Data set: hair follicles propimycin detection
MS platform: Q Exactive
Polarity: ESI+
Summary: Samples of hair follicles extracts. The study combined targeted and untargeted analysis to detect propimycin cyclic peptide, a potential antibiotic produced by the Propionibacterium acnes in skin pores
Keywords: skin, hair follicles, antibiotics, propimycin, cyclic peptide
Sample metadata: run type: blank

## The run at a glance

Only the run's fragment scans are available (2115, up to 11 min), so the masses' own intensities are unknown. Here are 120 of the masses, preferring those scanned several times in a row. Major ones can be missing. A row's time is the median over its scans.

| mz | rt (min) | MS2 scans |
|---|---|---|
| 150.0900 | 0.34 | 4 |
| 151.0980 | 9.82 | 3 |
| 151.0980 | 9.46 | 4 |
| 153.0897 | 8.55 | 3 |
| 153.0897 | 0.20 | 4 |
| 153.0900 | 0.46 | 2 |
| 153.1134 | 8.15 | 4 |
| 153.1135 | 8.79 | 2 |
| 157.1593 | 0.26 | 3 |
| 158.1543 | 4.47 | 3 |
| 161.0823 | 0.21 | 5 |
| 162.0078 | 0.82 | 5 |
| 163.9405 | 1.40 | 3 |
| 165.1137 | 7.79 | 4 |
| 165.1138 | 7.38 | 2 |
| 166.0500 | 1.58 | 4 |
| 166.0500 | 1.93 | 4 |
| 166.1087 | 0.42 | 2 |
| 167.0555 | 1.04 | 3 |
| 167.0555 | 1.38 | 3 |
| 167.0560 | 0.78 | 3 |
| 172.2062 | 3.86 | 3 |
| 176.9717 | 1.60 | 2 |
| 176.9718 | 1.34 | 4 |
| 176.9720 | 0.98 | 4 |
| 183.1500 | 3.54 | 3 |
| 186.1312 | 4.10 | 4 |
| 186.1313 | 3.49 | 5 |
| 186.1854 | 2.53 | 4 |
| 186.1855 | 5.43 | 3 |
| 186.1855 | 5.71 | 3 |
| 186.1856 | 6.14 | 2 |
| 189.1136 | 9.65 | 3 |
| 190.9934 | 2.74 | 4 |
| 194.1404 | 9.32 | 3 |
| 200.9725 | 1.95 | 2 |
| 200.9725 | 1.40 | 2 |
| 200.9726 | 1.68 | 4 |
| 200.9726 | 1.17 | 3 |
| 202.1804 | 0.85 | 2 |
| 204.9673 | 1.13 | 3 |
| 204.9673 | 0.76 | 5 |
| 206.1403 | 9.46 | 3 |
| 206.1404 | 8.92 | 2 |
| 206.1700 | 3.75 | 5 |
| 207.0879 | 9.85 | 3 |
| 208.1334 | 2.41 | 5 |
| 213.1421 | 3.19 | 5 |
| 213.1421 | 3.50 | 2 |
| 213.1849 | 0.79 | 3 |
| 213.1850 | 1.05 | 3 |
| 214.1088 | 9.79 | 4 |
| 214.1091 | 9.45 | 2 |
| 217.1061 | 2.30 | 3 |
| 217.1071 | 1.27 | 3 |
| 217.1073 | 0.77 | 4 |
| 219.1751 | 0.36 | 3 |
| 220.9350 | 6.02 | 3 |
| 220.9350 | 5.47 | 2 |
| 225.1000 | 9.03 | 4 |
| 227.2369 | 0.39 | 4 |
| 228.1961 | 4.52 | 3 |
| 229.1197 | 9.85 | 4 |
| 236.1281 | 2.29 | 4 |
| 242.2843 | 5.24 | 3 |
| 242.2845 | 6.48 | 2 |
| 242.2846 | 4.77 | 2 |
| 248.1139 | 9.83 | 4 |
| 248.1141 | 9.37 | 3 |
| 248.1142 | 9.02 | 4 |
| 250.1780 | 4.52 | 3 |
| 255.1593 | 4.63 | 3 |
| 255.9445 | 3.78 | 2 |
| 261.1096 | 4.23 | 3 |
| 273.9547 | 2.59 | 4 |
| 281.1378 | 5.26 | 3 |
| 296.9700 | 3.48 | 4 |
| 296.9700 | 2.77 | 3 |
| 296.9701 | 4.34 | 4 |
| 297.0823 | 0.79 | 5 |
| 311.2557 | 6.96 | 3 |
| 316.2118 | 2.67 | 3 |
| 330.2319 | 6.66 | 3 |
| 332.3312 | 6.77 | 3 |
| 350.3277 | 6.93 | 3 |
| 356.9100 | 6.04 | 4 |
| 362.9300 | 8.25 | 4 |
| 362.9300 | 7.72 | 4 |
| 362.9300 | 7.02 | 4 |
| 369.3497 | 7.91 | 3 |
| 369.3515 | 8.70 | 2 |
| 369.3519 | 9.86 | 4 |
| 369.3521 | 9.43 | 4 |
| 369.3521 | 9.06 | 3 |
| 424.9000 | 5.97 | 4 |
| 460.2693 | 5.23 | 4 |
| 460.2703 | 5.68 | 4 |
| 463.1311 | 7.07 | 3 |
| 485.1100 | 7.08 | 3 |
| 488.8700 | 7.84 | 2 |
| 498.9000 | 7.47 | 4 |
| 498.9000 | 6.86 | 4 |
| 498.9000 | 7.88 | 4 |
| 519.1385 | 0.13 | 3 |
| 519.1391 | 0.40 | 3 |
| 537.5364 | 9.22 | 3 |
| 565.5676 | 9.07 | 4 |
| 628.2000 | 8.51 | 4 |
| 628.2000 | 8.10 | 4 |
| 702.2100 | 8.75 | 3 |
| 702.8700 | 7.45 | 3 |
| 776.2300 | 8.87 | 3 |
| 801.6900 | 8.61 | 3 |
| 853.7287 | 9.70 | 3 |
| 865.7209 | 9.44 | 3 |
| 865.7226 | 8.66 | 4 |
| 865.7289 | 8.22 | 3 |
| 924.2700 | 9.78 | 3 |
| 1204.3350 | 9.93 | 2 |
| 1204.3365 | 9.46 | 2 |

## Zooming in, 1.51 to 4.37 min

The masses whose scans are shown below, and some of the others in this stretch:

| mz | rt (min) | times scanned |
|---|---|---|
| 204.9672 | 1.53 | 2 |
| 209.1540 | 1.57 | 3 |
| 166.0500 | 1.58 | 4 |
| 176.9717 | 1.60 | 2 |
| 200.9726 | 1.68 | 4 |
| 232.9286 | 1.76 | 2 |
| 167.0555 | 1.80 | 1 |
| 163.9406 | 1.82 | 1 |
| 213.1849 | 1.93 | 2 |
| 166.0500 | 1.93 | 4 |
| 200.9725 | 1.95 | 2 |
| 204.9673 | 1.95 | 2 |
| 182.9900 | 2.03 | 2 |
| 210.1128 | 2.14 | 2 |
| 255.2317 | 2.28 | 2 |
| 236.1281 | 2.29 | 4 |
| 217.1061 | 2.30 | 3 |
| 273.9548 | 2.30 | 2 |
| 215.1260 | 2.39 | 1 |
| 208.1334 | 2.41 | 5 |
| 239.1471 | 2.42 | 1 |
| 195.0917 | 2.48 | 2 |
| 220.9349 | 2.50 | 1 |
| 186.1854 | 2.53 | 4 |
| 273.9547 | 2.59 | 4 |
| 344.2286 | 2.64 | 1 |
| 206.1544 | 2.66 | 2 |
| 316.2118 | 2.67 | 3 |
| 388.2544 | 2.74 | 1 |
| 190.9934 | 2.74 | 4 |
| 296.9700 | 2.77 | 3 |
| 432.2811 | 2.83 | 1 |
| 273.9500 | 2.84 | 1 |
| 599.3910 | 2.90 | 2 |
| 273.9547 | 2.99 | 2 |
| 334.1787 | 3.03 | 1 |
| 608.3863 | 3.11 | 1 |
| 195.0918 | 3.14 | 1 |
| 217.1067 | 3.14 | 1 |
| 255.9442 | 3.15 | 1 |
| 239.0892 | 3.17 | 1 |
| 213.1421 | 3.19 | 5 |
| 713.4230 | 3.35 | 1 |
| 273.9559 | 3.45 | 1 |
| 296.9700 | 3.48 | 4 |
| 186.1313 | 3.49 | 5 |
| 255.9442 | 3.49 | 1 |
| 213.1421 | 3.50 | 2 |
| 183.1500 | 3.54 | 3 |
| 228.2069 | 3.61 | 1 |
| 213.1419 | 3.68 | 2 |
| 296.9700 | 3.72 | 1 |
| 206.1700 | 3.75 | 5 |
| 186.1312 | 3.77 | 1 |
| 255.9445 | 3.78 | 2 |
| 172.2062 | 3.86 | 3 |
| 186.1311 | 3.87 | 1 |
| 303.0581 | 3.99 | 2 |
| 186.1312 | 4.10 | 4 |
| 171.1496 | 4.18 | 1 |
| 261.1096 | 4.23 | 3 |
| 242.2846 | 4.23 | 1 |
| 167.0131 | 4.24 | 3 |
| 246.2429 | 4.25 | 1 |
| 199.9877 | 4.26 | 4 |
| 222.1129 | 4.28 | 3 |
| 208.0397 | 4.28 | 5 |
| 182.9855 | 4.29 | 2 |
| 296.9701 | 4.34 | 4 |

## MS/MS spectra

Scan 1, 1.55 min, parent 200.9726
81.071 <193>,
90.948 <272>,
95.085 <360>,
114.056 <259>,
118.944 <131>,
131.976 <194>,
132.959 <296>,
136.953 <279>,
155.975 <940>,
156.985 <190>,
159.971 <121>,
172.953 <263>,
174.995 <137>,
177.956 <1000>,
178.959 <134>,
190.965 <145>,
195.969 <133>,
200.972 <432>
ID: Likely inorganic or metal-containing ion. A better scan would help confirm this.

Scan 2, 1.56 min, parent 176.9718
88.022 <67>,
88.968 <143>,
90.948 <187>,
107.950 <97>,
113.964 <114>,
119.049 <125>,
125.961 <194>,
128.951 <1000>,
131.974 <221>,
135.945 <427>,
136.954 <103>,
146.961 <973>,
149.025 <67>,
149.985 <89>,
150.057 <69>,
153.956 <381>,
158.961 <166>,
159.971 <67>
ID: Likely inorganic or metal-containing ion.

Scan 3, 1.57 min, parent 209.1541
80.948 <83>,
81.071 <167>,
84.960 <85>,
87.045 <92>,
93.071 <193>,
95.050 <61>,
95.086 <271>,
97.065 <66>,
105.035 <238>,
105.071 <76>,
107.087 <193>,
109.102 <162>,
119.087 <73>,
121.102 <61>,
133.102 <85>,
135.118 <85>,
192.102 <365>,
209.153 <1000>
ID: Composition C13H21O2+; not identified further.
Peak assignments: 81.071 = C6H9+ | 87.045 = C4H7O2+ | 93.071 = C7H9+ | 95.050 = C6H7O+ | 95.086 = C7H11+ | 97.065 = C6H9O+ | 105.035 = C7H5O+ | 105.071 = C8H9+ | 107.087 = C8H11+ | 109.102 = C8H13+ | 119.087 = C9H11+ loss of C4H10O2 | 121.102 = C9H13+ loss of C4H8O2 | 133.102 = C10H13+ loss of C3H8O2 | 135.118 = C10H15+ loss of C3H6O2 | 209.153 = C13H21O2+ precursor

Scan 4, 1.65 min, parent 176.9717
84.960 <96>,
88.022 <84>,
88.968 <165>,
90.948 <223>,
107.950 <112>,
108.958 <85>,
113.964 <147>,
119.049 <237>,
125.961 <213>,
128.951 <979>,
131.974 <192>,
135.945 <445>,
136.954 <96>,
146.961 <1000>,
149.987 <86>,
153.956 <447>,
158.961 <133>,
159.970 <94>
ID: Likely inorganic or metal-containing ion.

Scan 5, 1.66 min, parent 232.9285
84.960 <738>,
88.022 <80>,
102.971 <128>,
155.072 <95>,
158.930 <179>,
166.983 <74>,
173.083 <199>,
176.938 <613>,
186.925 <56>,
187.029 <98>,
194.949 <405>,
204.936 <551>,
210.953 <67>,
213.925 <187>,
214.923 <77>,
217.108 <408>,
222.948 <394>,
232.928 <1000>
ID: Likely inorganic or metal-containing ion.

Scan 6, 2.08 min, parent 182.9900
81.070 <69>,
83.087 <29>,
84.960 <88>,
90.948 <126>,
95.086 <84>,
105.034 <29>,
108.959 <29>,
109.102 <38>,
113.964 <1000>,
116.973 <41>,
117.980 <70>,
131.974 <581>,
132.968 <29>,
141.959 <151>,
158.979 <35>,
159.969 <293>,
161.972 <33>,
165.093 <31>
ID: Likely inorganic or metal-containing ion.

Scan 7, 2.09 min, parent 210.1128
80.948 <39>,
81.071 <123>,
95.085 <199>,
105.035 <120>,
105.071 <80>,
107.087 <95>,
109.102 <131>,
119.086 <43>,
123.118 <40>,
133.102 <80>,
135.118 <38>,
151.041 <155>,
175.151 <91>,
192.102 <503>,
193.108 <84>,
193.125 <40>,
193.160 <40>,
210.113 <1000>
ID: Composition C11H16NO3+; not identified further.
Ranked candidates for C11H15NO3 [M+H]+: CN1C(=O)C2(C)C3CCC(O3)C2(C)C1=O: 0.07 | N,N-bis(2-hydroxyethyl)benzamide, O=C(c1ccccc1)N(CCO)CCO: 0.03 | something else: 0.90
Peak assignments: 81.071 = C6H9+ | 95.085 = C7H11+ | 105.035 = C7H5O+ | 105.071 = C8H9+ | 107.087 = C8H11+ | 109.102 = C8H13+ | 119.086 = C9H11+ loss of C2H5NO3 | 123.118 = C9H15+ loss of C2HNO3 | 133.102 = C10H13+ loss of CH3NO3 | 135.118 = C10H15+ loss of CHNO3 | 192.102 = C11H14NO2+ loss of H2O | 210.113 = C11H16NO3+ precursor

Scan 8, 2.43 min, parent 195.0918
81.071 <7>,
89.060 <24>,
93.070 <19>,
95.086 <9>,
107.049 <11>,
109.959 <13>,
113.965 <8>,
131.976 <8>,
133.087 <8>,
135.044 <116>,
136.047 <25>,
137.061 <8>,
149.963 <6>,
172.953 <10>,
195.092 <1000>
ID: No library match. No confident formula. Low-mass fragments fit 93.070 C7H9+.

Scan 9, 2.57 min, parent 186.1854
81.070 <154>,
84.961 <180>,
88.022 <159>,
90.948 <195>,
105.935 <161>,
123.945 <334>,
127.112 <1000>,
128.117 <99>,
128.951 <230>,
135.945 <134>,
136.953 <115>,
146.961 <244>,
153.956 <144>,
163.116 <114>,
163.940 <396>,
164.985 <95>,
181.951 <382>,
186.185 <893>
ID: Ion C11H24NO+, likely [M]+ of C11H24NO; structure open. Some main peaks are unassigned, so the spectrum may be mixed.

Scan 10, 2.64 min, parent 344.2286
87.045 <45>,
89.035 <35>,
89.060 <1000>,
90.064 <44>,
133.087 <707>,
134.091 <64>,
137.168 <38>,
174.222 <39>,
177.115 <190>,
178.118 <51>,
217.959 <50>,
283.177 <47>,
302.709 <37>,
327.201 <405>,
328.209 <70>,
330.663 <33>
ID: Composition C14H34NO8+; not identified further. Likely class: Organooxygen compounds.
Peak assignments: 87.045 = C4H7O2+ | 89.060 = C4H9O2+ | 283.177 = C12H27O7+ loss of C2H7NO | 327.201 = C14H31O8+ loss of NH3

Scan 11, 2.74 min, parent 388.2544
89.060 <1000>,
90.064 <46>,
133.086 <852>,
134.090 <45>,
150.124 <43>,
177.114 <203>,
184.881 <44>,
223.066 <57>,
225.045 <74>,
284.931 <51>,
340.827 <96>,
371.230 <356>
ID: Composition C16H38NO9+; not identified further. Likely class: Organooxygen compounds.
Peak assignments: 89.060 = C4H9O2+ | 133.086 = C6H13O3+ | 371.230 = C16H35O9+ loss of NH3

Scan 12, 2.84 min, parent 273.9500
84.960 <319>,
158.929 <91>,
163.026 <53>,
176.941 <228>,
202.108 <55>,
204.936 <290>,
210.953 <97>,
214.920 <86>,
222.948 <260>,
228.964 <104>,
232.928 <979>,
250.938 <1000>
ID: Likely inorganic or metal-containing ion.

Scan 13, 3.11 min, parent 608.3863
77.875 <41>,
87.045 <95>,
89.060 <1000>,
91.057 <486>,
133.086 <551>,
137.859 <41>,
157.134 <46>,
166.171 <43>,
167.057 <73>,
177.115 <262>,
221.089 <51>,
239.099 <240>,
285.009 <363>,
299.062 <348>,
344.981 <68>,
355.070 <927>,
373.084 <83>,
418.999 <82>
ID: Composition C26H58NO14+; not identified further. Likely class: Organooxygen compounds.
Peak assignments: 87.045 = C4H7O2+ | 89.060 = C4H9O2+ | 133.086 = C6H13O3+ | 299.062 = C9H15O11+

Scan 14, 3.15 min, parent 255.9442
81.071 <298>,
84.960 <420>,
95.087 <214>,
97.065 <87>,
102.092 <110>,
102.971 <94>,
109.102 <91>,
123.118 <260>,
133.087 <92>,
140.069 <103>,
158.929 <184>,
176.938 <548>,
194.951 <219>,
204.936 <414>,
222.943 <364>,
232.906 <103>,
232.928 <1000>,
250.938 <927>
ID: Likely inorganic or metal-containing ion.

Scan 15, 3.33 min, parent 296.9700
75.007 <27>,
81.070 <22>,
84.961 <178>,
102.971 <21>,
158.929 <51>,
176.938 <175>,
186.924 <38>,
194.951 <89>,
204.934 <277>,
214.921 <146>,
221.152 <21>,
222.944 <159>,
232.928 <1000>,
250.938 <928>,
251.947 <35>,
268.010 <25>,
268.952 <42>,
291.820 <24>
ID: Likely inorganic or metal-containing ion.

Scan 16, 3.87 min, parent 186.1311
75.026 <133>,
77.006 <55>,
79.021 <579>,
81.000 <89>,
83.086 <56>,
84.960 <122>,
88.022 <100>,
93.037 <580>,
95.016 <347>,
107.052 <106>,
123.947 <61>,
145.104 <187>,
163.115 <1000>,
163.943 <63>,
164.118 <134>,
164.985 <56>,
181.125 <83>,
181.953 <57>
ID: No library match. No confident formula. Low-mass fragments fit 83.086 C6H11+.

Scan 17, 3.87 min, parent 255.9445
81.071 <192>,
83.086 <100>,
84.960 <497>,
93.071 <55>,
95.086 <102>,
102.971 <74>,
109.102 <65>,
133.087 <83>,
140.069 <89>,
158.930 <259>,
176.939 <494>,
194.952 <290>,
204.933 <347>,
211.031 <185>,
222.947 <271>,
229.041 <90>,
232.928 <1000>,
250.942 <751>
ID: Likely inorganic or metal-containing ion.

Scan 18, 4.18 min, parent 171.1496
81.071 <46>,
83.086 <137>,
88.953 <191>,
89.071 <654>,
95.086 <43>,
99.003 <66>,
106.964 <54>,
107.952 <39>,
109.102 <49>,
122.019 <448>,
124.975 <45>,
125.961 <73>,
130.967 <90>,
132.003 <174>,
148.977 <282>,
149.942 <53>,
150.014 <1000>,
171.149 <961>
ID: Ion formula probably C9H19N2O+. This spectrum alone may not be enough to confirm it. Some main peaks are unassigned, so the spectrum may be mixed.

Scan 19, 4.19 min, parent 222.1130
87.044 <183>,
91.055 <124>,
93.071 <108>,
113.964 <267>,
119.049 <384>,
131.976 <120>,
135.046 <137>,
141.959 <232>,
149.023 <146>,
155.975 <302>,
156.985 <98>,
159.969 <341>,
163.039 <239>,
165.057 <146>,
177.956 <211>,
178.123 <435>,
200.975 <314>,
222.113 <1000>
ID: Ion formula probably C12H16NO3+.

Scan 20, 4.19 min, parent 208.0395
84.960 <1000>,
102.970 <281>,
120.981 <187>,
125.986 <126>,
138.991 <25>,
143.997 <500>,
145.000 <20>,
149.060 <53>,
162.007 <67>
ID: Likely calcium adduct ion: CaC7H10N3O2+.

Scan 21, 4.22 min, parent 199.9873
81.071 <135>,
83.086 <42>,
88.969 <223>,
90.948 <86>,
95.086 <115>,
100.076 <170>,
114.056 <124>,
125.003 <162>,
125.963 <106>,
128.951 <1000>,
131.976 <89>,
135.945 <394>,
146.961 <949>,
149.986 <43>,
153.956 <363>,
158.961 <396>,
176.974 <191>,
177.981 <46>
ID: Likely inorganic or metal-containing ion.

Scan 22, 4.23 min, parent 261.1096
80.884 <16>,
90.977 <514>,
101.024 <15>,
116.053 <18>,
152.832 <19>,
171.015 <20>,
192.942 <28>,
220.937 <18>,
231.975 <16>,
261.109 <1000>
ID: Likely inorganic or metal-containing ion.

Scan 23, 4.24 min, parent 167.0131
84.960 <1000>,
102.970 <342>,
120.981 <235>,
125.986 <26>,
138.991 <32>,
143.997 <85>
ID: Likely inorganic or metal-containing ion.

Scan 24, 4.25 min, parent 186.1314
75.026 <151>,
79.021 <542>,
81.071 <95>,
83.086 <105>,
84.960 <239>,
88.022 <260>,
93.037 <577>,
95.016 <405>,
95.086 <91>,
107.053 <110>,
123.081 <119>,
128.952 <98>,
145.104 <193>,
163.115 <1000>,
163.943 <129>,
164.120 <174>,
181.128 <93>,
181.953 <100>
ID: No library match. No confident formula. Low-mass fragments fit 95.086 C7H11+, 83.086 C6H11+, 81.071 C6H9+.

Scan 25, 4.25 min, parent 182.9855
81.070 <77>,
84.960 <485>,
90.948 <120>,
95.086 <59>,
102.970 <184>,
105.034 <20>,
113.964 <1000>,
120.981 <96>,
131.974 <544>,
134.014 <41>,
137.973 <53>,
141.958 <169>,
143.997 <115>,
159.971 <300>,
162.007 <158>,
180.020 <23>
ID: Likely inorganic or metal-containing ion.

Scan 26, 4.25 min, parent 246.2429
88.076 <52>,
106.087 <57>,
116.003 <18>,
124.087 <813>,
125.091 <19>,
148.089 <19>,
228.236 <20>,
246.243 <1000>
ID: Composition C14H32NO2+; not identified further.

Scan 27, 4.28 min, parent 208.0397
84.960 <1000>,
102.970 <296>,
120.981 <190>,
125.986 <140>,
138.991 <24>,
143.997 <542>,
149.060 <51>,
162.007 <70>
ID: Likely calcium adduct ion: CaC7H10N3O2+.

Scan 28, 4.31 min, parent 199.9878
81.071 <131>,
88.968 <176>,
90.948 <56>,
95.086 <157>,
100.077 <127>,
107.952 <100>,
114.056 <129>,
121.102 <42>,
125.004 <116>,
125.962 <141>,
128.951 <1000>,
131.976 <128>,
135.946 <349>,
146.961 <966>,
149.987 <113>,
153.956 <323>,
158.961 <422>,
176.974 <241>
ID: Likely inorganic or metal-containing ion.

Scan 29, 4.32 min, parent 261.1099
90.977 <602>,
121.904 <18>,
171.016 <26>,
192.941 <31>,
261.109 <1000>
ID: Composition C13H18NaO4+; not identified further. This ion alone may not settle the call.

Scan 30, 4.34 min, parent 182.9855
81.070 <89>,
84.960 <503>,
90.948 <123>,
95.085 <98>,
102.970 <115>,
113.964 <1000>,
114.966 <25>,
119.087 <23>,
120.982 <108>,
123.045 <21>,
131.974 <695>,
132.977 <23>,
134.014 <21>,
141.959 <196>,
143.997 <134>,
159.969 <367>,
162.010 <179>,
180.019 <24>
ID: Likely inorganic or metal-containing ion.

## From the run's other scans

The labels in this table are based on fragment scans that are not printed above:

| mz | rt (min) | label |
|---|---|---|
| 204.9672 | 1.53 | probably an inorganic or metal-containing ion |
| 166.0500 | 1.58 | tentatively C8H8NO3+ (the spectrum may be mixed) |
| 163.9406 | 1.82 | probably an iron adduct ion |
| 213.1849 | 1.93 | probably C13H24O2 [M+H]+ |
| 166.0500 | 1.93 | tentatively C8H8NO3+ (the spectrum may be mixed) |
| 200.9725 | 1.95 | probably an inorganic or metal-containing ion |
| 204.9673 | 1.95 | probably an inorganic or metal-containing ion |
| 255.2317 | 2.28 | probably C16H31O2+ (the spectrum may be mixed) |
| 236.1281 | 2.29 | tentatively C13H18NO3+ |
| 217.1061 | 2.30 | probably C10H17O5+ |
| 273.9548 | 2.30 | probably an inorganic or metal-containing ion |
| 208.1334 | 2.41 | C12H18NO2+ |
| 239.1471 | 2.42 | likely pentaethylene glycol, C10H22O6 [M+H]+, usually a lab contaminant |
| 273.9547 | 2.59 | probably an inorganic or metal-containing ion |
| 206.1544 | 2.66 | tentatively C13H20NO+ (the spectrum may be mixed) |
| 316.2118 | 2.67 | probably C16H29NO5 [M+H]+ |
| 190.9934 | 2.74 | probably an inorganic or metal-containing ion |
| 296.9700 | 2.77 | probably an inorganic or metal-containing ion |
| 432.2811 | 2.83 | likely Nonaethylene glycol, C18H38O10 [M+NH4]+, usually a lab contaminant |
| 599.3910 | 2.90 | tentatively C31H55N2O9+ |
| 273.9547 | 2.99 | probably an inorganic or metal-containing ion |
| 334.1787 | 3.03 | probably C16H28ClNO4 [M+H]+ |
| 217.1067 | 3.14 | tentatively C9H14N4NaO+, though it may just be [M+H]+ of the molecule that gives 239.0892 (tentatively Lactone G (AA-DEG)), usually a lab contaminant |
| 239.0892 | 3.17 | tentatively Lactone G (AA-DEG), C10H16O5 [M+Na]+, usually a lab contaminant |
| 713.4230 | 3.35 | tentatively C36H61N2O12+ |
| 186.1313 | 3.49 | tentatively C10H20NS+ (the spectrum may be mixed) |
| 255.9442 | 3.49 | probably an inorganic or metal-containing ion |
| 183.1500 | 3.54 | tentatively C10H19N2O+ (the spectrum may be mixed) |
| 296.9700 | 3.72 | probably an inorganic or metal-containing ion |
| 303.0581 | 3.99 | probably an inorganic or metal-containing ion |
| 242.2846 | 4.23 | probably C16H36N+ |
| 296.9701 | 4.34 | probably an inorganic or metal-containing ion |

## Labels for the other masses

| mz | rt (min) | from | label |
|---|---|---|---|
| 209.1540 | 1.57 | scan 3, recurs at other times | C13H21O2+ (perhaps background, or a peak's tail) |
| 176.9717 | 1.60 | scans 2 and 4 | probably an inorganic or metal-containing ion |
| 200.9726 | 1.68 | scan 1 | probably an inorganic or metal-containing ion |
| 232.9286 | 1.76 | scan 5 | probably an inorganic or metal-containing ion |
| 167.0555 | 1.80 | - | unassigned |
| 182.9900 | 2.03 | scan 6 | probably an inorganic or metal-containing ion |
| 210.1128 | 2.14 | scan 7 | C11H16NO3+ |
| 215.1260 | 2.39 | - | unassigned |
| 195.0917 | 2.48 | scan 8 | unassigned |
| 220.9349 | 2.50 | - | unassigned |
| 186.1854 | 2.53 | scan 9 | probably C11H24NO [M]+ (the spectrum may be mixed) |
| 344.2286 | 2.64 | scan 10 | C14H34NO8+ |
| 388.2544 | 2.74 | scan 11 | C16H38NO9+ |
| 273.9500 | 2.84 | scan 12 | probably an inorganic or metal-containing ion |
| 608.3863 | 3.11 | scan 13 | C26H58NO14+ |
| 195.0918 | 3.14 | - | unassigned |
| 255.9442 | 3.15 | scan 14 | probably an inorganic or metal-containing ion |
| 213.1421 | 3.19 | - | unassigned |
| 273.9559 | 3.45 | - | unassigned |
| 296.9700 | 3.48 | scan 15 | probably an inorganic or metal-containing ion |
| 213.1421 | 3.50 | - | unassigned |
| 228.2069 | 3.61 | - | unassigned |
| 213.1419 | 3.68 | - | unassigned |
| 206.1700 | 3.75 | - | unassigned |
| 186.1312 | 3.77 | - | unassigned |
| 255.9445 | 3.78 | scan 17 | probably an inorganic or metal-containing ion |
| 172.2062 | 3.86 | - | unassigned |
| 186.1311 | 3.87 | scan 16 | unassigned |
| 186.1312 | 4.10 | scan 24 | unassigned |
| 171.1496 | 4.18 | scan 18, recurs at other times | tentatively C9H19N2O+ (the spectrum may be mixed) (perhaps background, or a peak's tail) |
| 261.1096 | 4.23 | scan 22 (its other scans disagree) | probably an inorganic or metal-containing ion |
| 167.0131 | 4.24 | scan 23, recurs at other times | probably an inorganic or metal-containing ion (perhaps background, or a peak's tail) |
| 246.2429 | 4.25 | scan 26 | probably C14H32NO2+ |
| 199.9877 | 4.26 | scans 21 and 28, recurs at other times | probably an inorganic or metal-containing ion (perhaps background, or a peak's tail) |
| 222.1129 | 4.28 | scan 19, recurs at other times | tentatively C12H16NO3+ (perhaps background, or a peak's tail) |
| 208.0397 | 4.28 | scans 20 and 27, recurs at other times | probably a calcium adduct ion (perhaps background, or a peak's tail) |
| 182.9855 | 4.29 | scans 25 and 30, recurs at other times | probably an inorganic or metal-containing ion (perhaps background, or a peak's tail) |